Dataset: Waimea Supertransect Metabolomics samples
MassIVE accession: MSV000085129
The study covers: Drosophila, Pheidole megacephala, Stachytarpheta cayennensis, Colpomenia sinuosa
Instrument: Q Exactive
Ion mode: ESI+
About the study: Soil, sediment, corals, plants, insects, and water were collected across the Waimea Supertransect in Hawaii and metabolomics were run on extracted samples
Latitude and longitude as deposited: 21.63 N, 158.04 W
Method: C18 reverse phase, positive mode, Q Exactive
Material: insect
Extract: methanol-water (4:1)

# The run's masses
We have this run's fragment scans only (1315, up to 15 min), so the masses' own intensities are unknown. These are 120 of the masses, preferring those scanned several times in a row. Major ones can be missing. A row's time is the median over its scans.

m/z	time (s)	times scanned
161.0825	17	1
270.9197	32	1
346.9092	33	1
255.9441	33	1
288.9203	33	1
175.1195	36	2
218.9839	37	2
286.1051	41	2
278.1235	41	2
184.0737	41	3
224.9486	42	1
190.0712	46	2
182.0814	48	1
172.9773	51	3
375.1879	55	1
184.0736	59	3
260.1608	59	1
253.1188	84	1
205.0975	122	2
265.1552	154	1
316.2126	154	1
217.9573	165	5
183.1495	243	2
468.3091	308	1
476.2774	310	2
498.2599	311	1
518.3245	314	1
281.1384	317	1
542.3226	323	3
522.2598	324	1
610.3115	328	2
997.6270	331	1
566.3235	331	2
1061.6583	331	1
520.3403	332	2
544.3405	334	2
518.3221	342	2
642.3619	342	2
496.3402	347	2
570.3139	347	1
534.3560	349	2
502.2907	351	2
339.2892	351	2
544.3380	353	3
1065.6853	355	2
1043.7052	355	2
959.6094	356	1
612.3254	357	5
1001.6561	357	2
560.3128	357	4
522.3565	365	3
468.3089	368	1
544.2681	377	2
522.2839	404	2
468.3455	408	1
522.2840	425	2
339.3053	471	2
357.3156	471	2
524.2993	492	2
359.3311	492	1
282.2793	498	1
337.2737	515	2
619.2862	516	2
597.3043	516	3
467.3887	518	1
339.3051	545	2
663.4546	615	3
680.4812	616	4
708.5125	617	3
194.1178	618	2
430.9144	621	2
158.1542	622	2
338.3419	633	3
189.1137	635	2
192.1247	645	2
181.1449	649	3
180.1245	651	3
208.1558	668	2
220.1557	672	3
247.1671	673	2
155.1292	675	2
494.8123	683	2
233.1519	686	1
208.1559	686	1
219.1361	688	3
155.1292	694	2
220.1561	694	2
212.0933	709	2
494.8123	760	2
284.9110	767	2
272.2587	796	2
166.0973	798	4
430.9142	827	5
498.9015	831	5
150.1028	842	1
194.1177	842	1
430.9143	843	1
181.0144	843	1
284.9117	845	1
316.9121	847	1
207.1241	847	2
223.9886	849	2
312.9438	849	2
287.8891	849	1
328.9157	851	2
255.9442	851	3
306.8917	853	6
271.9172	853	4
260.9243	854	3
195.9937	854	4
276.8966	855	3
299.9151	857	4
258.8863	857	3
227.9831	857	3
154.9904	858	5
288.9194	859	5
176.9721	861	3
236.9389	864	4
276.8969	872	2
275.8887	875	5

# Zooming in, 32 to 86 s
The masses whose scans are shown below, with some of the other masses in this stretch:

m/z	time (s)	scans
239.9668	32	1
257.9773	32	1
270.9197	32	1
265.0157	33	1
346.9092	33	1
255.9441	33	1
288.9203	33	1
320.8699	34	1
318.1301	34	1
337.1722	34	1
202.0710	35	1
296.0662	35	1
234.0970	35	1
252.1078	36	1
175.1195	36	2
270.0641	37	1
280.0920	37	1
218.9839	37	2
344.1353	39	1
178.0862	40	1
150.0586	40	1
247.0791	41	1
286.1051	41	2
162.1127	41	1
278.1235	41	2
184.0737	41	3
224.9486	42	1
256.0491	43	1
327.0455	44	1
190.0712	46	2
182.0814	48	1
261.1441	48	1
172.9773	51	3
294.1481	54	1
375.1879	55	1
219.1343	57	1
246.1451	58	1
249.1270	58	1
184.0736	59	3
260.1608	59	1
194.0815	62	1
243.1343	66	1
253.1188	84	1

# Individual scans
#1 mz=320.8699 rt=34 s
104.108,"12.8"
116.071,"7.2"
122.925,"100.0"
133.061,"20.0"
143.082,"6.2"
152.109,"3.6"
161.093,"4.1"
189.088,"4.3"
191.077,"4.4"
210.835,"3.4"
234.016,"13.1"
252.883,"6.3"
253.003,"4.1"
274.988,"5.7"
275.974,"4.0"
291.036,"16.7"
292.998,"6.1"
By mass alone: 116.071 C5H10NO2+, 104.108 C5H14NO+.

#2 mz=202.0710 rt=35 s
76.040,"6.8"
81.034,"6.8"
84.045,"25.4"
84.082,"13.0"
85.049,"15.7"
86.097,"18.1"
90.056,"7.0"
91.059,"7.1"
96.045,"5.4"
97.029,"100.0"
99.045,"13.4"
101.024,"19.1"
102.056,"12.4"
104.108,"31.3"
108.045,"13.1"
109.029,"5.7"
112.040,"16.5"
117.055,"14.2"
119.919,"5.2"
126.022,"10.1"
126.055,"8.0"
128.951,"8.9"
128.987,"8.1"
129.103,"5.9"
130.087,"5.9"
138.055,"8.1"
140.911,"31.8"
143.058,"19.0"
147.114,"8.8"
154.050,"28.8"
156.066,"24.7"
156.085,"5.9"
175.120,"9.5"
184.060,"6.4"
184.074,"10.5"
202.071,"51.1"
Ion formula C8H12NO5+; adduct and structure open.
Peak assignments:
- 76.040 = C2H6NO2+
- 81.034 = C5H5O+
- 84.045 = C4H6NO+
- 84.082 = C5H10N+
- 86.097 = C5H12N+
- 90.056 = C3H8NO2+
- 96.045 = C5H6NO+
- 97.029 = C5H5O2+
- 99.045 = C5H7O2+
- 101.024 = C4H5O3+
- 102.056 = C4H8NO2+
- 108.045 = C6H6NO+ (C2H6O4 lost)
- 109.029 = C6H5O2+ (C2H7NO3 lost)
- 112.040 = C5H6NO2+ (C3H6O3 lost)
- 117.055 = C5H9O3+ (C3H3NO2 lost)
- 126.055 = C6H8NO2+ (C2H4O3 lost)
- 130.087 = C6H12NO2+ (C2O3 lost)
- 138.055 = C7H8NO2+ (CH2O2 + H2O lost)
- 154.050 = C7H8NO3+ (CH4O2 lost)
- 156.066 = C7H10NO3+ (CH2O2 lost)
- 202.071 = C8H12NO5+ precursor

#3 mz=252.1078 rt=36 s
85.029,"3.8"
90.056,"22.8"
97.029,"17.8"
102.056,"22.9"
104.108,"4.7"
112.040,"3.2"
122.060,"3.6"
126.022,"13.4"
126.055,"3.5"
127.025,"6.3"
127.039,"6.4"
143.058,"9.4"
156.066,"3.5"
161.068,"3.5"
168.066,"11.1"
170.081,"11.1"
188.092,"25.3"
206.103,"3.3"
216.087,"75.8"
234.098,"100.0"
Ion C9H18NO7+, likely [M+H]+ of C9H17NO7; structure open.
Ranked candidates for C9H17NO7 [M+H]+:
- N-(1-Deoxy-1-fructosyl)alanine, CC(NCC1(O)OC(CO)C(O)C1O)C(=O)O: 0.17
- N-(1-deoxy-fructopyranos-1-yl)-alanine betaine, CC(NCC1(O)OCC(O)C(O)C1O)C(=O)O: 0.11
- CC(NCC(=O)C(O)C(O)C(O)CO)C(=O)O: 0.06
- CC(NC(C=O)C(O)C(O)C(O)CO)C(=O)O: 0.04
- CC(NC1(CO)OCC(O)C(O)C1O)C(=O)O: 0.04
- other: 0.58
Peak assignments:
- 90.056 = C3H8NO2+
- 97.029 = C5H5O2+
- 102.056 = C4H8NO2+
- 104.108 = C5H14NO+
- 127.039 = C6H7O3+
- 168.066 = C8H10NO3+
- 170.081 = C8H12NO3+
- 188.092 = C8H14NO4+ (CH2O2 + H2O lost)
- 216.087 = C9H14NO5+ (2 H2O lost)
- 234.098 = C9H16NO6+ (H2O lost)

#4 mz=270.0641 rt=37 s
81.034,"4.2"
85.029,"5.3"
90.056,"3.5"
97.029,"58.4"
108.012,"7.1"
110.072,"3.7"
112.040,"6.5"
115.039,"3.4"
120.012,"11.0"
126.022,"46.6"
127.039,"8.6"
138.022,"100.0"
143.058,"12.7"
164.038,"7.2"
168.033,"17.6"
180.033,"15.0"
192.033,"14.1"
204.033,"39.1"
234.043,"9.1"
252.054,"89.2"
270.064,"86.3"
Ion formula C8H16NO7S+; adduct and structure open.
Peak assignments:
- 81.034 = C5H5O+
- 85.029 = C4H5O2+
- 97.029 = C5H5O2+
- 108.012 = C2H6NO2S+
- 112.040 = C5H6NO2+
- 120.012 = C3H6NO2S+
- 126.022 = C2H8NO3S+
- 127.039 = C6H7O3+
- 138.022 = C3H8NO3S+
- 164.038 = C5H10NO3S+
- 168.033 = C4H10NO4S+
- 180.033 = C5H10NO4S+ (C3H6O3 lost)
- 192.033 = C6H10NO4S+ (C2H6O3 lost)
- 204.033 = C7H10NO4S+
- 270.064 = C8H16NO7S+ precursor

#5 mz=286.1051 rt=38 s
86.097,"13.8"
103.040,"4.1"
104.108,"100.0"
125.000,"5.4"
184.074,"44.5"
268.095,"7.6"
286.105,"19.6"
Ion formula C9H21NO7P+; adduct and structure open.
Ranked candidates:
- alpha-lysophosphatidylcholine, C[N+](C)(C)CCOP(=O)(O)OCC(CO)OC=O as [M+H]+: 0.23
- C[N+](C)(C)CCOP(=O)([O-])OCC(O)COC=O as [M+H]+ (in silico): 0.14
- other: 0.63
Peak assignments:
- 86.097 = C5H12N+
- 103.040 = C4H7O3+
- 104.108 = C5H14NO+
- 125.000 = C2H6O4P+
- 184.074 = C5H15NO4P+
- 286.105 = C9H21NO7P+ precursor

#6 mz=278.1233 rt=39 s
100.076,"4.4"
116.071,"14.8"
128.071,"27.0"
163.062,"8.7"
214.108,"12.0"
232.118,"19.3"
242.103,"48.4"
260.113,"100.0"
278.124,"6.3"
Ion C11H20NO7+, likely [M+H]+ of C11H19NO7; structure open.
Ranked candidates for C11H19NO7 [M+H]+:
- N-(1-Deoxy-1-fructosyl)proline, O=C(O)C1CCCN1CC1(O)OC(CO)C(O)C1O: 0.27
- O=C(O)C1CCCN1CC1(O)OCC(O)C(O)C1O: 0.16
- O=C(OCC1OC(O)C(O)C(O)C1O)C1CCCN1: 0.04
- O=CC(O)C(O)C(O)C(O)CN1CCCC1C(=O)O (in silico): 0.04
- other: 0.49
Peak assignments:
- 100.076 = C5H10NO+
- 116.071 = C5H10NO2+
- 128.071 = C6H10NO2+
- 163.062 = C6H11O5+
- 214.108 = C10H16NO4+ (CH2O2 + H2O lost)
- 232.118 = C10H18NO5+ (CH2O2 lost)
- 242.103 = C11H16NO5+ (2 H2O lost)
- 278.124 = C11H20NO7+ precursor

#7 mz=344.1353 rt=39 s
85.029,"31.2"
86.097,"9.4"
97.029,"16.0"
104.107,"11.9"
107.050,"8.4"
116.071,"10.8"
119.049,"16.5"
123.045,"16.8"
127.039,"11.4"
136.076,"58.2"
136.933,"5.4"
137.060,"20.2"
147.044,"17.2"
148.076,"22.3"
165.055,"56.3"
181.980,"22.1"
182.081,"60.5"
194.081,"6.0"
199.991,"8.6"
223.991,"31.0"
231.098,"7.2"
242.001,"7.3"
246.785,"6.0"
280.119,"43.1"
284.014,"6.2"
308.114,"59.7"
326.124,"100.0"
Ion C15H22NO8+, likely [M+H]+ of C15H21NO8; structure open.
Ranked candidates for C15H21NO8 [M+H]+:
- N-(1-deoxy-fructopyranos-1-yl)-tyrosine betaine, O=C(O)C(Cc1ccc(O)cc1)NCC1(O)OCC(O)C(O)C1O: 0.15
- N-Fructosyl tyrosine, O=C(O)C(Cc1ccc(O)cc1)NCC1(O)OC(CO)C(O)C1O: 0.11
- O=C(O)C(Cc1ccc(O)cc1)NCC(=O)C(O)C(O)C(O)CO: 0.03
- other: 0.71
Peak assignments:
- 85.029 = C4H5O2+
- 86.097 = C5H12N+
- 97.029 = C5H5O2+
- 104.107 = C5H14NO+
- 107.050 = C7H7O+
- 116.071 = C5H10NO2+
- 119.049 = C8H7O+
- 123.045 = C7H7O2+
- 127.039 = C6H7O3+
- 136.076 = C8H10NO+
- 137.060 = C8H9O2+
- 147.044 = C9H7O2+
- 148.076 = C9H10NO+
- 165.055 = C9H9O3+
- 182.081 = C9H12NO3+
- 280.119 = C14H18NO5+ (CH2O2 + H2O lost)
- 308.114 = C15H18NO6+ (2 H2O lost)
- 326.124 = C15H20NO7+ (H2O lost)

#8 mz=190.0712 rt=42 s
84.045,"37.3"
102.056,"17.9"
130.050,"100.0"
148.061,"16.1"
N-acetyl-dl-glutamic acid, C7H11NO5, [M+H]+, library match (level 2). SMILES C(CC(N=C(C)O)C(=O)O)C(=O)O.
Peak assignments:
- 84.045 = C4H6NO+
- 102.056 = C4H8NO2+ (C3H4O3 lost)
- 130.050 = C5H8NO3+ (piece *CC(N=C(C)O)C(=O)O)
- 148.061 = C5H10NO4+ (C2H2O lost)

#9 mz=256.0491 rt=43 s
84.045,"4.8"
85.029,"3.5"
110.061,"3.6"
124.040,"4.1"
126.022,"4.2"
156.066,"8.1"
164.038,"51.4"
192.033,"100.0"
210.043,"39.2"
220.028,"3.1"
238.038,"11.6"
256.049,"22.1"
Ion C7H14NO7S+, likely [M+H]+ of C7H13NO7S; structure open.
Ranked candidates for C7H13NO7S [M+H]+:
- 2-(2-sulfoethylamino)pentanedioic acid, O=C(O)CCC(NCCS(=O)(=O)O)C(=O)O: 0.22
- other: 0.78
Peak assignments:
- 84.045 = C4H6NO+
- 124.040 = C6H6NO2+
- 126.022 = C2H8NO3S+
- 156.066 = C7H10NO3+
- 164.038 = C5H10NO3S+ (C2H4O4 lost)
- 192.033 = C6H10NO4S+ (CH2O2 + H2O lost)
- 210.043 = C6H12NO5S+ (CH2O2 lost)
- 256.049 = C7H14NO7S+ precursor

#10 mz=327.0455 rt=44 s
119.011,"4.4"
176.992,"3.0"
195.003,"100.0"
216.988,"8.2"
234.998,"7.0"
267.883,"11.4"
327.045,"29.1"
Tentative composition C8H17NaO10P+.
Peak assignments:
- 195.003 = C3H9NaO6P+
- 234.998 = C5H9NaO7P+ (C3H8O3 lost)
- 327.045 = C8H17NaO10P+ precursor

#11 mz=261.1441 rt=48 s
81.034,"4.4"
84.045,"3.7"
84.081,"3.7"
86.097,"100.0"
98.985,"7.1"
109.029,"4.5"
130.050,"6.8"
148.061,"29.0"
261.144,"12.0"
C11H20N2O5, [M+H]+: Leu-Glu or an isomer (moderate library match). CC(C)CC(N)C(=O)NC(CCC(=O)O)C(=O)O Could also be Isoleucylglutamate (CCC(C)C(N)C(=O)NC(CCC(=O)O)C(=O)O).
Peak assignments:
- 84.045 = C4H6NO+
- 84.081 = C5H10N+
- 86.097 = C5H12N+
- 130.050 = C5H8NO3+
- 148.061 = C5H10NO4+
- 261.144 = C11H21N2O5+ precursor

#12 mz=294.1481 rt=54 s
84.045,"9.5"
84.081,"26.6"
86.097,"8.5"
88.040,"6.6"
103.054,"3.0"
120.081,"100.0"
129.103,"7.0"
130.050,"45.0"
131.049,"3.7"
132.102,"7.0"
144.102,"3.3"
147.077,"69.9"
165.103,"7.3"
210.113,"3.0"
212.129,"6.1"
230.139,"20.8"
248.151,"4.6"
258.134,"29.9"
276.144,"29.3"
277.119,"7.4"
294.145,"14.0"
Ion C14H20N3O4+, likely [M+H]+ of C14H19N3O4; structure open.
Peak assignments:
- 84.045 = C4H6NO+
- 84.081 = C5H10N+
- 86.097 = C5H12N+
- 88.040 = C3H6NO2+
- 120.081 = C8H10N+
- 129.103 = C6H13N2O+
- 130.050 = C5H8NO3+
- 132.102 = C6H14NO2+
- 147.077 = C5H11N2O3+
- 165.103 = C9H13N2O+
- 212.129 = C11H18NO3+ (C3H2N2O lost)
- 277.119 = C14H17N2O4+ (NH3 lost)
- 294.145 = C14H20N3O4+ precursor

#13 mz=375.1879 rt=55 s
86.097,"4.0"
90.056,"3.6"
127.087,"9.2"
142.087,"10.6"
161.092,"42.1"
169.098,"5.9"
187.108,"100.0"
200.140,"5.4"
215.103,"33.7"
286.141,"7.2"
Ion C15H27N4O7+, likely [M+H]+ of C15H26N4O7; structure open.
Peak assignments:
- 86.097 = C5H12N+
- 127.087 = C6H11N2O+
- 142.087 = C7H12NO2+
- 161.092 = C6H13N2O3+
- 169.098 = C8H13N2O2+
- 187.108 = C8H15N2O3+
- 200.140 = C9H18N3O2+
- 215.103 = C9H15N2O4+
- 286.141 = C12H20N3O5+ (C3H7NO2 lost)

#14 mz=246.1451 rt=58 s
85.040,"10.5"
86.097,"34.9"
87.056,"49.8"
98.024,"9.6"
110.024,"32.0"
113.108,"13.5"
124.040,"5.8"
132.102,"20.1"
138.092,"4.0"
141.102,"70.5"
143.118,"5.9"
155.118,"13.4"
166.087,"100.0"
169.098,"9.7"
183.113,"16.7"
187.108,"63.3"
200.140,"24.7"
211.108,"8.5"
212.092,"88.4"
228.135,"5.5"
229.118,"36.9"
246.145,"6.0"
Ion C10H20N3O4+, likely [M+H]+ of C10H19N3O4; structure open. Class: Carboxylic acids and derivatives.
Ranked candidates for C10H19N3O4 [M+H]+:
- Asparaginyl-Isoleucine, CCC(C)C(NC(=O)C(N)CC(N)=O)C(=O)O: 0.18
- Asn-Leu, CC(C)CC(NC(=O)C(N)CC(N)=O)C(=O)O: 0.04
- other: 0.78
Peak assignments:
- 85.040 = C3H5N2O+
- 86.097 = C5H12N+
- 87.056 = C3H7N2O+
- 98.024 = C4H4NO2+
- 110.024 = C5H4NO2+
- 113.108 = C6H13N2+
- 124.040 = C6H6NO2+
- 132.102 = C6H14NO2+
- 138.092 = C8H12NO+
- 141.102 = C7H13N2O+
- 143.118 = C7H15N2O+
- 155.118 = C8H15N2O+ (C2H5NO3 lost)
- 166.087 = C9H12NO2+
- 169.098 = C8H13N2O2+ (C2H7NO2 lost)
- 183.113 = C9H15N2O2+ (CH5NO2 lost)
- 187.108 = C8H15N2O3+ (C2H5NO lost)
- 200.140 = C9H18N3O2+ (CH2O2 lost)
- 211.108 = C10H15N2O3+ (H2O + NH3 lost)
- 228.135 = C10H18N3O3+ (H2O lost)
- 229.118 = C10H17N2O4+ (NH3 lost)
- 246.145 = C10H20N3O4+ precursor

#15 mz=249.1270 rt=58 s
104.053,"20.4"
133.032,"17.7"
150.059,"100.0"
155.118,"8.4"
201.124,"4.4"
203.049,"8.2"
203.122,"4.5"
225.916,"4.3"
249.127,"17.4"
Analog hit: Met-C4:0 | CCCC(=O)NC(CCSC)C(=O)O | [M+H]+ | delta +29.0265 | +CH3N. (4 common, 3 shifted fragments) Likely C10H20N2O3S, observed as [M+H]+. Treat the relationship as a lead only.
Peak assignments:
- 104.053 = C4H10NS+
- 133.032 = C5H9O2S+
- 150.059 = C5H12NO2S+ (C5H9NO lost)
- 155.118 = C8H15N2O+ (C2H6O2S lost)
- 201.124 = C9H17N2O3+ (CH4S lost)
- 203.122 = C9H19N2OS+ (CH2O2 lost)
- 249.127 = C10H21N2O3S+ precursor

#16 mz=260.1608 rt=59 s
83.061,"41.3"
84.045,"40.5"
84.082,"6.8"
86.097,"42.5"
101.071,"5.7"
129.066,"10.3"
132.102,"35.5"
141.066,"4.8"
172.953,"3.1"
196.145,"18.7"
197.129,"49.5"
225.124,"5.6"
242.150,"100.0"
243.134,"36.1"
Ion C11H22N3O4+, likely [M+H]+ of C11H21N3O4; structure open.
Ranked candidates for C11H21N3O4 [M+H]+:
- Gln-Ile, CCC(C)C(NC(=O)C(N)CCC(N)=O)C(=O)O: 0.10
- Gln-Leu, CC(C)CC(NC(=O)C(N)CCC(N)=O)C(=O)O: 0.06
- other: 0.84
Peak assignments:
- 83.061 = C4H7N2+
- 84.045 = C4H6NO+
- 84.082 = C5H10N+
- 86.097 = C5H12N+
- 101.071 = C4H9N2O+
- 129.066 = C5H9N2O2+
- 132.102 = C6H14NO2+
- 141.066 = C6H9N2O2+
- 196.145 = C10H18N3O+ (CH2O2 + H2O lost)
- 197.129 = C10H17N2O2+ (CH5NO2 lost)
- 225.124 = C11H17N2O3+ (H2O + NH3 lost)
- 243.134 = C11H19N2O4+ (NH3 lost)

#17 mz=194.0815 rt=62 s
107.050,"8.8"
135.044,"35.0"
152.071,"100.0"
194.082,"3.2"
Ion formula C10H12NO3+; adduct and structure open.
Peak assignments:
- 107.050 = C7H7O+ (C3H5NO2 lost)
- 135.044 = C8H7O2+ (C2H5NO lost)
- 152.071 = C8H10NO2+ (C2H2O lost)
- 194.082 = C10H12NO3+ precursor

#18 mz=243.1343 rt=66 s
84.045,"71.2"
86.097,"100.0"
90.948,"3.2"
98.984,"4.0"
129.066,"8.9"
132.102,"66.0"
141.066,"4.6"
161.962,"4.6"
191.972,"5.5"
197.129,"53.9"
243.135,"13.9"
Ion formula C11H19N2O4+; adduct and structure open. Class: Carboxylic acids and derivatives.
Peak assignments:
- 84.045 = C4H6NO+
- 86.097 = C5H12N+
- 129.066 = C5H9N2O2+
- 132.102 = C6H14NO2+
- 141.066 = C6H9N2O2+
- 197.129 = C10H17N2O2+ (CH2O2 lost)
- 243.135 = C11H19N2O4+ precursor

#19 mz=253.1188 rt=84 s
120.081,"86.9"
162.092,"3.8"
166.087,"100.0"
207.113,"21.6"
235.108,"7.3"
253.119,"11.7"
Level 3: C12H16N2O4 | [M+H]+ | Ser-phe or isomer | NC(CO)C(=O)NC(Cc1ccccc1)C(=O)O.
Peak assignments:
- 120.081 = C8H10N+
- 162.092 = C10H12NO+ (C2H5NO3 lost)
- 166.087 = C9H12NO2+ (C3H5NO2 lost)
- 207.113 = C11H15N2O2+ (CH2O2 lost)
- 235.108 = C12H15N2O3+ (H2O lost)
- 253.119 = C12H17N2O4+ precursor

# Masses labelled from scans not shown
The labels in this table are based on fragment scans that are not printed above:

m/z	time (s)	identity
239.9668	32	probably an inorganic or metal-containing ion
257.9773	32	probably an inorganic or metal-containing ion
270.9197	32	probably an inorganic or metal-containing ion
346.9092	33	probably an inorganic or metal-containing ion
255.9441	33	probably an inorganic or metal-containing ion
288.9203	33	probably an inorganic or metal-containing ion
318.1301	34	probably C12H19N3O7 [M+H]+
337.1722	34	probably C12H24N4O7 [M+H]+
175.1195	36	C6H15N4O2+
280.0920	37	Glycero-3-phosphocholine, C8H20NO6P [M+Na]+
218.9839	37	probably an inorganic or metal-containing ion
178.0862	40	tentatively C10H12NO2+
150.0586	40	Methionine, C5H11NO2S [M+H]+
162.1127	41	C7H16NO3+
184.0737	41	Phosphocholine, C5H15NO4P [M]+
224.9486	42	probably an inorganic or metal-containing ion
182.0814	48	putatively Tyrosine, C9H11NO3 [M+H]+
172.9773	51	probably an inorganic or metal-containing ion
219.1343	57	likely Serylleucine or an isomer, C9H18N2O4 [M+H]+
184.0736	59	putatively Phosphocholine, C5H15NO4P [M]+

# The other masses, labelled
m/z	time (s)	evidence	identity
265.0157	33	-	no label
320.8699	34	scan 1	no label
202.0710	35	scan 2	C8H12NO5+
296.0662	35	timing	probably [M+K]+ of the molecule that gives 280.0920 (Glycero-3-phosphocholine)
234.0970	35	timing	probably [M+H-H2O]+ of the molecule that gives 252.1078 (C9H17NO7)
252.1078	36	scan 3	probably C9H17NO7 [M+H]+
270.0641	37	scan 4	C8H16NO7S+
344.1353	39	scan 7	probably C15H21NO8 [M+H]+
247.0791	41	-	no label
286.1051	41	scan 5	C9H21NO7P+
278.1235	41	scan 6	probably C11H19NO7 [M+H]+
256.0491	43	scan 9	probably C7H13NO7S [M+H]+
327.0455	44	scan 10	tentatively C8H17NaO10P+
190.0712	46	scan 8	putatively N-acetyl-dl-glutamic acid, C7H11NO5 [M+H]+
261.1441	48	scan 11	tentatively Leu-Glu or an isomer, C11H20N2O5 [M+H]+
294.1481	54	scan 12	probably C14H19N3O4 [M+H]+
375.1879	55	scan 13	probably C15H26N4O7 [M+H]+
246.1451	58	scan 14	probably C10H19N3O4 [M+H]+
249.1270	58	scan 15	probably C10H20N2O3S [M+H]+
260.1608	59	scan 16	probably C11H21N3O4 [M+H]+
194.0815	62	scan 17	C10H12NO3+
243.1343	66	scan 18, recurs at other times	C11H19N2O4+ (perhaps background, or a peak's tail)
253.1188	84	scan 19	tentatively Ser-phe or an isomer, C12H16N2O4 [M+H]+

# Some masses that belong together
- At 36 s, 2 masses probably come from one molecule, C9H17NO7: 252.1078 [M+H]+ and 234.0970 [M+H-H2O]+.
- At 37 s, 2 masses probably come from one molecule, Glycero-3-phosphocholine (C8H20NO6P): 280.0920 [M+Na]+ and 296.0662 [M+K]+.